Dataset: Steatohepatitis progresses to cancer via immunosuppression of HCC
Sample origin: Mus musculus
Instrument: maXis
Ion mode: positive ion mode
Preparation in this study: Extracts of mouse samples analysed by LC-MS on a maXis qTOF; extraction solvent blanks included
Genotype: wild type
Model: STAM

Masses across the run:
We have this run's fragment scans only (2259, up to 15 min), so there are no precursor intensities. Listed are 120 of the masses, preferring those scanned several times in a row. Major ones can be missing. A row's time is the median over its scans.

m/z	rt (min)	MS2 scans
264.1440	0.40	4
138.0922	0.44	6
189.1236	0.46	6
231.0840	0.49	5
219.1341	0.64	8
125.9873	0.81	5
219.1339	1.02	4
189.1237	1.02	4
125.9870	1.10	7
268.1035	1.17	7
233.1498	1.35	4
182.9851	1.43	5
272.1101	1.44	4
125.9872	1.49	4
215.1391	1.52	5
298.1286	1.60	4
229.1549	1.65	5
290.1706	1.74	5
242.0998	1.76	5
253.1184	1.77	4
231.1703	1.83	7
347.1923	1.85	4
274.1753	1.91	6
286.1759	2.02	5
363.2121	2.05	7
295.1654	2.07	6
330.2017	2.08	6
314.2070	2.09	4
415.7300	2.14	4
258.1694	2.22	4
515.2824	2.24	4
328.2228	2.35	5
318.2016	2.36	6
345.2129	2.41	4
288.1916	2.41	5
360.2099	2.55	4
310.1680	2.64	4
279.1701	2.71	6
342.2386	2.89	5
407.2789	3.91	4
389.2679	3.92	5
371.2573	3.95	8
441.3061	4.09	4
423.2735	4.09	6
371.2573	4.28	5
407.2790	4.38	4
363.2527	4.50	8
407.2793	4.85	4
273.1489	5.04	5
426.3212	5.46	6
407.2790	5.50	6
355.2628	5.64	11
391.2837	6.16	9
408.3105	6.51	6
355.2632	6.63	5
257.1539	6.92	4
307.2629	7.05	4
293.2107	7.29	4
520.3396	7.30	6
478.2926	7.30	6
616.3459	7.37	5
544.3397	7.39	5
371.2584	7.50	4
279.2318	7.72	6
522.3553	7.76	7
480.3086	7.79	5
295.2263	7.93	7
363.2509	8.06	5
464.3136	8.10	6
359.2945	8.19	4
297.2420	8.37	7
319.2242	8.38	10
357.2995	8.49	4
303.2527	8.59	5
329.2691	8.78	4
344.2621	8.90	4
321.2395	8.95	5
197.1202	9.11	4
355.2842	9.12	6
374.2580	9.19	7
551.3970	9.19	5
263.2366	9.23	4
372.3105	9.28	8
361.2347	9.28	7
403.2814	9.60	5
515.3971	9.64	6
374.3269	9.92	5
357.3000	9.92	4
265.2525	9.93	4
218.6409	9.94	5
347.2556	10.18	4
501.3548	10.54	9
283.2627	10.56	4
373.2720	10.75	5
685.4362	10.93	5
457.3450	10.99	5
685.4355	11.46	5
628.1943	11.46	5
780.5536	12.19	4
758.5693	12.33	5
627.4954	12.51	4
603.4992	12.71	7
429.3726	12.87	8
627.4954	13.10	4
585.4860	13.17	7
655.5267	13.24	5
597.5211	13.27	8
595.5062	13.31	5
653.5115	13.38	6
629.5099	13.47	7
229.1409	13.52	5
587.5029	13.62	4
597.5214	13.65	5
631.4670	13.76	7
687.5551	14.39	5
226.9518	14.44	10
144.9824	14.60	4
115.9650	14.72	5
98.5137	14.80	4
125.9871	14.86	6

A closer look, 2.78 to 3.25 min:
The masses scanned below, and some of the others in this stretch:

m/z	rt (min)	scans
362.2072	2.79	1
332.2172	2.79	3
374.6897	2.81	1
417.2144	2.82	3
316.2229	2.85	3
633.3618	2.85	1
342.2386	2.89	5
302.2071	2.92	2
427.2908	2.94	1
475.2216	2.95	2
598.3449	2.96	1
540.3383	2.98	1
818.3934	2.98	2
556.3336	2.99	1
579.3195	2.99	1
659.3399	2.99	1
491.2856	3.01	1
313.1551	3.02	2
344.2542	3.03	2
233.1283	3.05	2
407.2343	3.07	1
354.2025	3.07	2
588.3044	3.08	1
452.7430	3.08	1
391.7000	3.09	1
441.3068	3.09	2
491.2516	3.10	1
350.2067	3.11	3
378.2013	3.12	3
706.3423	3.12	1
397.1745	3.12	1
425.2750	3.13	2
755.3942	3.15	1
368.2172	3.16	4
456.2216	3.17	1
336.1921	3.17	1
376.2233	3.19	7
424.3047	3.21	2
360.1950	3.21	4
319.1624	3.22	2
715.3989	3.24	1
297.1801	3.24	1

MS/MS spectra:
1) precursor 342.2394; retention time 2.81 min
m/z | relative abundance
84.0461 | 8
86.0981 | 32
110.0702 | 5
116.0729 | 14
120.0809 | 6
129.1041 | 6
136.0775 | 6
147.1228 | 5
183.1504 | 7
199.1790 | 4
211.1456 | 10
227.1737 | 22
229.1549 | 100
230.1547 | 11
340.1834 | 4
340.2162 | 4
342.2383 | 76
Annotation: [M+H]+ of C17H31N3O4; a weak lead is diprotin A, CCC(C)C(N)C(=O)N1CCCC1C(=O)NC(C(=O)O)C(C)CC or something close to it. A better scan would help confirm this. Confidence 0.53.
Ranked candidates for C17H31N3O4 [M+H]+: Ile-Ile-Pro, CCC(C)C(N)C(=O)NC(C(=O)N1CCCC1C(=O)O)C(C)CC: 0.06 | diprotin A, CCC(C)C(N)C(=O)N1CCCC1C(=O)NC(C(=O)O)C(C)CC: 0.06 | none of these: 0.88
Assigned peaks: 342.2383 C17H32N3O4+ (precursor) | 230.1547 C15H20NO+ | 229.1549 C11H21N2O3+ | 211.1456 C11H19N2O2+ | 183.1504 C10H19N2O+ | 120.0809 C8H10N+

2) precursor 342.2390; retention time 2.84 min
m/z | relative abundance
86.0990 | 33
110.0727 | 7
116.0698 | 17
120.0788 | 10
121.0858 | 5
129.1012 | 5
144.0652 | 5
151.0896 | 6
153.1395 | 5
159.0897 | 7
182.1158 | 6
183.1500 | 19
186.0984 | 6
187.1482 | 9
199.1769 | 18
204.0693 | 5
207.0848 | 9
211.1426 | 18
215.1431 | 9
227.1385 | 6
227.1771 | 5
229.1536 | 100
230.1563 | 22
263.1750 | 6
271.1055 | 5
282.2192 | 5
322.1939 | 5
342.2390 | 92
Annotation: Composition C17H32N3O4+; not identified further. A better scan would help confirm this.

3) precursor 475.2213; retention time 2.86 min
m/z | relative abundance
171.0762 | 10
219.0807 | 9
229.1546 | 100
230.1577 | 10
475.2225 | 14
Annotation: C20H35N4O7S+; most likely C20H34N4O7S as [M+H]+. No structure assigned. Confidence 0.99.
Ranked candidates for C20H34N4O7S [M+H]+: CCC(C)C(NC(=O)C1CCCN1C(=O)C(CCSC)NC(=O)C(N)CC(=O)O)C(=O)O (in silico): 0.12 | CSCCC(NC(=O)C(N)CC(=O)O)C(=O)N1CCCC1C(=O)NC(CC(C)C)C(=O)O (in silico): 0.04 | none of these: 0.84
Assigned peaks: 475.2225 C20H35N4O7S+ (precursor) | 229.1546 C11H21N2O3+ | 171.0762 C7H11N2O3+

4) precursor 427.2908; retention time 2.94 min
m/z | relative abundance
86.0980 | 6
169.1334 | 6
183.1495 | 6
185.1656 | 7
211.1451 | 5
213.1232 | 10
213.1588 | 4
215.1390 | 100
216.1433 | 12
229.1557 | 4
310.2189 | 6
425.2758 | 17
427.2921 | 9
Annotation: C21H39N4O5+; most likely C21H38N4O5 as [M+H]+. No structure assigned. Confidence 0.97.
Ranked candidates for C21H38N4O5 [M+H]+: CC(C)CC(NC(=O)C(N)C(C)C)C(=O)N1CCCC1C(=O)NC(C(=O)O)C(C)C: 0.08 | CCC(C)C(NC(=O)C(N)C(C)C)C(=O)N1CCCC1C(=O)NC(C(=O)O)C(C)C (in silico): 0.05 | CC(C)CC(N)C(=O)NC(C(=O)N1CCCC1C(=O)NC(C(=O)O)C(C)C)C(C)C (in silico): 0.04 | CCC(C)C(N)C(=O)NC(C(=O)N1CCCC1C(=O)NC(C(=O)O)C(C)C)C(C)C (in silico): 0.03 | none of these: 0.80
Assigned peaks: 427.2921 C21H39N4O5+ (precursor) | 229.1557 C11H21N2O3+ | 215.1390 C10H19N2O3+ | 213.1232 C10H17N2O3+ | 211.1451 C11H19N2O2+ | 185.1656 C10H21N2O+ | 183.1495 C10H19N2O+ | 169.1334 C9H17N2O+

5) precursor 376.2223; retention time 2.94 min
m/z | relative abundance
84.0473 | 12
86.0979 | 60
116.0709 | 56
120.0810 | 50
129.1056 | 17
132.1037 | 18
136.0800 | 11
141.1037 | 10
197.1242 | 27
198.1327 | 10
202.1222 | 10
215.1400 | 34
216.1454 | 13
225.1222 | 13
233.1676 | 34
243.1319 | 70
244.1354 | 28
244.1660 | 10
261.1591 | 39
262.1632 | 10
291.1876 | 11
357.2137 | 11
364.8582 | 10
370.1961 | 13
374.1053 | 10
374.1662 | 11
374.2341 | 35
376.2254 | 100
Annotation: Ion formula probably C20H30N3O4+.

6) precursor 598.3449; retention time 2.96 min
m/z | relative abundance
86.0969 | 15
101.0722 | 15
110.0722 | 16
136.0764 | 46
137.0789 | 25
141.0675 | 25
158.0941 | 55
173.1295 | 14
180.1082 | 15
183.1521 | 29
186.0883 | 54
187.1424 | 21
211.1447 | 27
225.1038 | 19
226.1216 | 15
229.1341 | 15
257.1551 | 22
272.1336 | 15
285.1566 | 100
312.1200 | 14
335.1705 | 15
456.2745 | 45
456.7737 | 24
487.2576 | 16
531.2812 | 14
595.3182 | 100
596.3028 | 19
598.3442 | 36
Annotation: Small ions: 173.1295 C8H17N2O2+, 136.0764 C8H10NO+, 86.0969 C5H12N+. Often a marker: 136.0764 (tyrosine immonium); isomers are possible. Formula: undetermined. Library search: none.

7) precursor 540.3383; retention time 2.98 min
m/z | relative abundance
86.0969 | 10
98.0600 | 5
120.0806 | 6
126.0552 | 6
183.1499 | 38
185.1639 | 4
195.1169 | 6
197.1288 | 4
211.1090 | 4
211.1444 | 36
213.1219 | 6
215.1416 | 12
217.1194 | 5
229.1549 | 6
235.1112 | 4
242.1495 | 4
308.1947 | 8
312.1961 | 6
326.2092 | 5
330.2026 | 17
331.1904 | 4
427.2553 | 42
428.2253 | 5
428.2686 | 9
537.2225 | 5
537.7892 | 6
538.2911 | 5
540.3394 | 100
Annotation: C26H46N5O7+; most likely C26H45N5O7 as [M+H]+. No structure assigned. Confidence 0.92.
Ranked candidates for C26H45N5O7 [M+H]+: CCC(C)C(N)C(=O)N1CCCC1C(=O)N1CCCC1C(=O)NC(CC(C)C)C(=O)NC(C(=O)O)C(C)O: 0.46 | CCC(C)C(N)C(=O)N1CCCC1C(=O)N1CCCC1C(=O)NC(C(=O)NC(C(=O)O)C(C)O)C(C)CC (in silico): 0.04 | CC(C)CC(N)C(=O)N1CCCC1C(=O)N1CCCC1C(=O)NC(CC(C)C)C(=O)NC(C(=O)O)C(C)O (in silico): 0.03 | none of these: 0.47
Assigned peaks: 540.3394 C26H46N5O7+ (precursor) | 427.2553 C20H35N4O6+ | 330.2026 C15H28N3O5+ | 326.2092 C16H28N3O4+ | 308.1947 C11H26N5O5+ | 229.1549 C11H21N2O3+ | 217.1194 C9H17N2O4+ | 215.1416 C13H17N3+• | 213.1219 C8H15N5O2+• | 211.1444 C11H19N2O2+ | 211.1090 C10H15N2O3+ | 197.1288 C10H17N2O2+ | 195.1169 C15H15+ | 183.1499 C10H19N2O+ | 126.0552 C6H8NO2+ | 120.0806 C8H10N+ | 98.0600 C5H8NO+ | 86.0969 C5H12N+

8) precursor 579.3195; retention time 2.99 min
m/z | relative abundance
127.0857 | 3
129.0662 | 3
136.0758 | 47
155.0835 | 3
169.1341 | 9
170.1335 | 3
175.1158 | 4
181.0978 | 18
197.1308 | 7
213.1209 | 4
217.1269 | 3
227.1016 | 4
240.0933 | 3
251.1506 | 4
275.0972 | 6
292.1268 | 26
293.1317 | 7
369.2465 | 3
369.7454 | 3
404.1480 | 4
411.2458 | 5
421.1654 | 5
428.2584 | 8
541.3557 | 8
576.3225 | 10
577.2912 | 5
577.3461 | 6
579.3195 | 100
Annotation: Small ions: 169.1341 C9H17N2O+, 129.0662 C5H9N2O2+. Formula: undetermined. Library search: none.

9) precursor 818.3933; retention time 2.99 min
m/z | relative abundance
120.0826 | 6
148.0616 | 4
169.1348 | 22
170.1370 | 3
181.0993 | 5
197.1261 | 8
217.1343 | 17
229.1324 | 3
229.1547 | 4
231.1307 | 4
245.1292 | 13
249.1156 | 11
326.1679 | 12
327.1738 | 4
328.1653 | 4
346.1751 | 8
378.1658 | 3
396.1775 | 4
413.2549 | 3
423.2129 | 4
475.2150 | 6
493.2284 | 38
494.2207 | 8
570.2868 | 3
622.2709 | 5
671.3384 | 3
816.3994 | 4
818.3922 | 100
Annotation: C38H56N7O13+; most likely C38H55N7O13 as [M+H]+. No structure assigned. Confidence 0.80.
Ranked candidates for C38H55N7O13 [M+H]+: CC(C)C(NC(=O)C1CCCN1)C(=O)NC(CCC(=O)O)C(=O)N1CCCC1C(=O)NC(Cc1ccccc1)C(=O)NC(C(=O)NC(CCC(=O)O)C(=O)O)C(C)O (in silico): 0.19 | none of these: 0.81
Assigned peaks: 818.3922 C38H56N7O13+ (precursor) | 671.3384 C32H51N2O13+ | 622.2709 C23H40N7O13+ | 249.1156 C17H15NO+• | 245.1292 C14H17N2O2+ | 229.1547 C11H21N2O3+ | 217.1343 C13H17N2O+ | 197.1261 C5H17N4O4+ | 169.1348 C9H17N2O+

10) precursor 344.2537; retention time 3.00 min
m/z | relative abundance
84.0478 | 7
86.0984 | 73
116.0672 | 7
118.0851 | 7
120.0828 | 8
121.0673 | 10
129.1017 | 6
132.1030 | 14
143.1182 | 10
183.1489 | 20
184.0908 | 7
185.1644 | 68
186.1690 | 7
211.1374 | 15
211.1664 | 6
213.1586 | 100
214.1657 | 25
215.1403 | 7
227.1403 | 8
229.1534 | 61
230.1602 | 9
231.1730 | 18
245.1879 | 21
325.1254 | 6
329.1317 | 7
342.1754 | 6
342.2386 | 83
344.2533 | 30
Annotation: Composition C17H34N3O4+; not identified further. A better scan would help confirm this.

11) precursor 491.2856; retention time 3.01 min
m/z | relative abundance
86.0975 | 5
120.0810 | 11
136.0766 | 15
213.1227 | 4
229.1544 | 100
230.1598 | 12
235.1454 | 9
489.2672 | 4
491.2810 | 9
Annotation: Ion formula probably C25H39N4O6+. A better scan would help confirm this.

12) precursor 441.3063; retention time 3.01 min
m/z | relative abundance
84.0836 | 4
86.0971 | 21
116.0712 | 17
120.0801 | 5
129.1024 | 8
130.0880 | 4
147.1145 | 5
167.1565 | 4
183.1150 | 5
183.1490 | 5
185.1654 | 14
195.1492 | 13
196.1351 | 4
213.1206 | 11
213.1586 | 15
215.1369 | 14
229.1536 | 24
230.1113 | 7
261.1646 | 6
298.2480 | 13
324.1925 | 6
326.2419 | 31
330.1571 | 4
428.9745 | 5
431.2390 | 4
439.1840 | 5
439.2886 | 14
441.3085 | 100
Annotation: Ion formula probably C22H41N4O5+. A better scan would help confirm this.

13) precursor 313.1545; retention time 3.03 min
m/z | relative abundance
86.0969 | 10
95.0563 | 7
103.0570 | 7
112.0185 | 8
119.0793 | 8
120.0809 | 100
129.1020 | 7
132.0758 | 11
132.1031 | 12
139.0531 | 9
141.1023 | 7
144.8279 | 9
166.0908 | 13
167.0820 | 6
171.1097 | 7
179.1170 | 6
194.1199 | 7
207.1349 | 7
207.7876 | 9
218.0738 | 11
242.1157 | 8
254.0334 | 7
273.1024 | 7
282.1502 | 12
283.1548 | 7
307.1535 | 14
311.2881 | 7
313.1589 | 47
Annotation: C18H21N2O3+; most likely C18H20N2O3 as [M+H]+. No structure assigned. Confidence 0.91.
Ranked candidates for C18H20N2O3 [M+H]+: Phe-Phe, NC(Cc1ccccc1)C(=O)NC(Cc1ccccc1)C(=O)O: 0.35 | Cc1ccc(NC(=O)NC(Cc2ccccc2)C(=O)O)cc1C: 0.04 | none of these: 0.61
Assigned peaks: 313.1589 C18H21N2O3+ (precursor) | 218.0738 C16H10O+• | 167.0820 C8H11N2O2+ | 141.1023 C7H13N2O+ | 132.1031 C6H14NO2+ | 129.1020 C6H13N2O+ | 120.0809 C8H10N+ | 86.0969 C5H12N+

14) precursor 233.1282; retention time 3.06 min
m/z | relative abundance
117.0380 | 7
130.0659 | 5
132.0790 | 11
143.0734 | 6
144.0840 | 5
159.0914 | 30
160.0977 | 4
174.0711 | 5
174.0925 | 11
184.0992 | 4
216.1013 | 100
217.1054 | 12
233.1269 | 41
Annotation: Composition C13H17N2O2+; not identified further. A better scan would help confirm this.

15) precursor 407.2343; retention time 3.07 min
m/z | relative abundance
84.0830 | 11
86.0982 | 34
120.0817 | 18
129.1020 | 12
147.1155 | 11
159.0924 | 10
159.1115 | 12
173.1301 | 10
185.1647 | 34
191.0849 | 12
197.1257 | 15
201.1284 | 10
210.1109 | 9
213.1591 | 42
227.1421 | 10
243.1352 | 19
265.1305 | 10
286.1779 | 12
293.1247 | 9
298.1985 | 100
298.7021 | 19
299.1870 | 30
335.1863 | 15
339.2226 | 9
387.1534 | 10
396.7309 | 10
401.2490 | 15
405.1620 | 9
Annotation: Small ions: 159.0924 C10H11N2+, 120.0817 C8H10N+. Often a marker: 120.0817 (phenylalanine immonium); isomers are possible. Formula: undetermined. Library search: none.

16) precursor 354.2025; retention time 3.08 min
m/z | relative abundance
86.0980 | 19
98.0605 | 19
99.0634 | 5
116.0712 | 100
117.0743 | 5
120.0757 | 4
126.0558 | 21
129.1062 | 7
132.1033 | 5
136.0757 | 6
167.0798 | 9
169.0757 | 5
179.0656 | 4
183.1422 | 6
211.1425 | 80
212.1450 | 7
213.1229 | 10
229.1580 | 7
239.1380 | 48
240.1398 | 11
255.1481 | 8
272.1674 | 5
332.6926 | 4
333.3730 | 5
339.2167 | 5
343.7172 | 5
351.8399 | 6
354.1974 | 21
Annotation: Ion formula probably C17H28N3O5+. A better scan would help confirm this.

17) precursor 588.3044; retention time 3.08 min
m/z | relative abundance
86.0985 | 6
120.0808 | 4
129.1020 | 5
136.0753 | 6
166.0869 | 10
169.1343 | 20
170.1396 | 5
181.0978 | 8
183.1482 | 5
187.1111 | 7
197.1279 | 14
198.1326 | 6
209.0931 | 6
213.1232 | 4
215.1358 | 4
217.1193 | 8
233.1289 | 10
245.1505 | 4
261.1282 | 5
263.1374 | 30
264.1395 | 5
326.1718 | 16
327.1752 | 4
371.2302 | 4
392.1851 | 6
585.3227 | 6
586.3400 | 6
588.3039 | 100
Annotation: Small ions: 169.1343 C9H17N2O+, 120.0808 C8H10N+. Formula: undetermined. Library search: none.

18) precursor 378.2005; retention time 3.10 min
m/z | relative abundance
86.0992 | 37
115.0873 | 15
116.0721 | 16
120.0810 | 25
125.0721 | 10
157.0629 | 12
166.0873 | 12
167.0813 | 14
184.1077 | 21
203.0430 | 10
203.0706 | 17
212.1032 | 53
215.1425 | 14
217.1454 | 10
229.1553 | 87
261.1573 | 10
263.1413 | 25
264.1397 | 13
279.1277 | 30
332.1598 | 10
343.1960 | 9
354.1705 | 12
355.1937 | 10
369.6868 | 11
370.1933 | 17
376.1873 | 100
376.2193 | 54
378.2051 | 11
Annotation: Ion formula probably C17H29N3NaO5+. This ion alone may not settle the call.

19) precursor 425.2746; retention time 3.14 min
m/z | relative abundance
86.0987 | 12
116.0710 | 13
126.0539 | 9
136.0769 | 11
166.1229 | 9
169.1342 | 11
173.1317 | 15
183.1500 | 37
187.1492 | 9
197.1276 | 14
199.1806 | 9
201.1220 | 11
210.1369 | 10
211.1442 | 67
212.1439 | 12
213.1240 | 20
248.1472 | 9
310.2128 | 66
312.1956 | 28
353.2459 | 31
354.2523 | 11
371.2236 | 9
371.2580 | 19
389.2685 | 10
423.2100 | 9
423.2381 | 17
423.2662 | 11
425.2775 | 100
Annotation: C21H37N4O5+; most likely C21H36N4O5 as [M+H]+. No structure assigned. A better scan would help confirm this. Confidence 0.80.
Assigned peaks: 425.2775 C21H37N4O5+ (precursor) | 354.2523 C19H34N2O4+• | 353.2459 C19H33N2O4+ (loss of C2H4N2O) | 310.2128 C16H28N3O3+ | 213.1240 C10H17N2O3+ | 212.1439 C15H18N+ | 211.1442 C11H19N2O2+ | 210.1369 C11H18N2O2+• | 199.1806 C11H23N2O+ | 187.1492 C14H19+ | 183.1500 C10H19N2O+ | 169.1342 C9H17N2O+ | 166.1229 C10H16NO+ | 136.0769 C8H10NO+ | 126.0539 C4H6N4O+• | 116.0710 C5H10NO2+

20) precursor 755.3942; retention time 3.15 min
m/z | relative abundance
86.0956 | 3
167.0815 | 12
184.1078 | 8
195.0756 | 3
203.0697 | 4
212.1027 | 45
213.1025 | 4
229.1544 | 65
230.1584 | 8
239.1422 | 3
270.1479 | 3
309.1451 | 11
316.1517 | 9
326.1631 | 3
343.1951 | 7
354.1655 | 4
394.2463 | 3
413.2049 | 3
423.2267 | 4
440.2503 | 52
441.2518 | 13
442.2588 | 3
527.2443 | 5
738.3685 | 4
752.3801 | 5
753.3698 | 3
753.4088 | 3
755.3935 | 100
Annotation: C33H55N8O12+; most likely C33H54N8O12 as [M+H]+. No structure assigned. Confidence 0.84.
Assigned peaks: 755.3935 C33H55N8O12+ (precursor) | 738.3685 C33H52N7O12+ (loss of NH3) | 527.2443 C17H35N8O11+ | 343.1951 C10H27N6O7+ | 326.1631 C17H20N5O2+ | 309.1451 C15H21N2O5+ | 270.1479 C13H16N7+ | 213.1025 C13H13N2O+ | 212.1027 C7H12N6O2+• | 167.0815 C8H11N2O2+

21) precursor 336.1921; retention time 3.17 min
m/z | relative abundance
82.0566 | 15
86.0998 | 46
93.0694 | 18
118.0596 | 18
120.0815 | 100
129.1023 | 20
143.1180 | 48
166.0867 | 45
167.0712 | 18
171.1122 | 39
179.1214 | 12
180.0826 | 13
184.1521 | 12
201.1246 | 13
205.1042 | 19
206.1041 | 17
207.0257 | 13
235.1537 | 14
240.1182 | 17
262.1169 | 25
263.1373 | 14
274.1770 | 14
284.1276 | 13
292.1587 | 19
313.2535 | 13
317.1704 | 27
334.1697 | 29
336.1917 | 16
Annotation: Ion formula probably C17H26N3O4+.

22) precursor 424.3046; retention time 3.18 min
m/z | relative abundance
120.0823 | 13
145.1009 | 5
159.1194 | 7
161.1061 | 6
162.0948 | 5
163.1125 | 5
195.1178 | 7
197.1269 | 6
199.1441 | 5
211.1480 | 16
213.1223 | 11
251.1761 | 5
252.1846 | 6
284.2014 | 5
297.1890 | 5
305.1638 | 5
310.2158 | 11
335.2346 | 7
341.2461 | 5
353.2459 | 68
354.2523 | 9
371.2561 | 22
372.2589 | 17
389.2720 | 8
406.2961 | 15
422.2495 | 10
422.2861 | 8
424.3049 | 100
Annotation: Ion formula probably C24H42NO5+.

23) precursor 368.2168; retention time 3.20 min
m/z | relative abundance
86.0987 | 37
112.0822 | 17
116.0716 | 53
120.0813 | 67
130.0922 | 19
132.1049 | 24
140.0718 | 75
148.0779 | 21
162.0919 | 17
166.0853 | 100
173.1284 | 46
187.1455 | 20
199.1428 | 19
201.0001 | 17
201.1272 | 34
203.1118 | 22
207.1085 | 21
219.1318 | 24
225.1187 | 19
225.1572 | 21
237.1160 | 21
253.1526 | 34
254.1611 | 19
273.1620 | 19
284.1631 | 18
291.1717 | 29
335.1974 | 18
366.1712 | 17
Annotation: Composition C18H30N3O5+; not identified further. A better scan would help confirm this.

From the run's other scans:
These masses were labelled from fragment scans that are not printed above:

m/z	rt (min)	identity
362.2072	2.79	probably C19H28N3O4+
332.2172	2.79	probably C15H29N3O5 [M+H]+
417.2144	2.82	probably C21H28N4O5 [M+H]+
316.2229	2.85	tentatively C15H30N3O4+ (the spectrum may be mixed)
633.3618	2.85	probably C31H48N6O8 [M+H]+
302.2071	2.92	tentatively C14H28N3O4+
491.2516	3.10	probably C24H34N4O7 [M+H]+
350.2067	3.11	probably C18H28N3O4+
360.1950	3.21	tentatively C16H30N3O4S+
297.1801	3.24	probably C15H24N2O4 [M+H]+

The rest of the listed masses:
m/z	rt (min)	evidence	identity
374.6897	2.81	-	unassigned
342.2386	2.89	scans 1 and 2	tentatively diprotin A or an isomer, C17H31N3O4 [M+H]+
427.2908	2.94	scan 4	probably C21H38N4O5 [M+H]+
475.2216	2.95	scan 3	probably C20H34N4O7S [M+H]+
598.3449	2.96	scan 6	unassigned
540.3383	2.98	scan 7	probably C26H45N5O7 [M+H]+
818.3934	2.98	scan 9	probably C38H55N7O13 [M+H]+
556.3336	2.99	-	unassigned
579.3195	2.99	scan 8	unassigned
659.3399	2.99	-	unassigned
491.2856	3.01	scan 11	tentatively C25H39N4O6+
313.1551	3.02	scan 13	probably C18H20N2O3 [M+H]+
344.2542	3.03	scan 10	probably C17H34N3O4+
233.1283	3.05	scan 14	probably C13H17N2O2+
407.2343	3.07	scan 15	unassigned
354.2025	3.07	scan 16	tentatively C17H28N3O5+
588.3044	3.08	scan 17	unassigned
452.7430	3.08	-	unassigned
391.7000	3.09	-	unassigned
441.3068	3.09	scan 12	tentatively C22H41N4O5+
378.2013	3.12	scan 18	tentatively C17H29N3NaO5+
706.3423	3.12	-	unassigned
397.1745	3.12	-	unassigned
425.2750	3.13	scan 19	probably C21H36N4O5 [M+H]+
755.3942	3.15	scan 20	probably C33H54N8O12 [M+H]+
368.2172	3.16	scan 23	probably C18H30N3O5+
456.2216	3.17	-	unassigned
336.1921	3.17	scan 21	tentatively C17H26N3O4+
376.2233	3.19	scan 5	tentatively C20H30N3O4+
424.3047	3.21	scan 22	tentatively C24H42NO5+
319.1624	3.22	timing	probably [M+Na]+ of the molecule that gives 297.1801 (C15H24N2O4)
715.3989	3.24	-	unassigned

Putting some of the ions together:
- At 3.24 min, 2 masses probably come from one molecule, C15H24N2O4: 297.1801 [M+H]+ and 319.1624 [M+Na]+.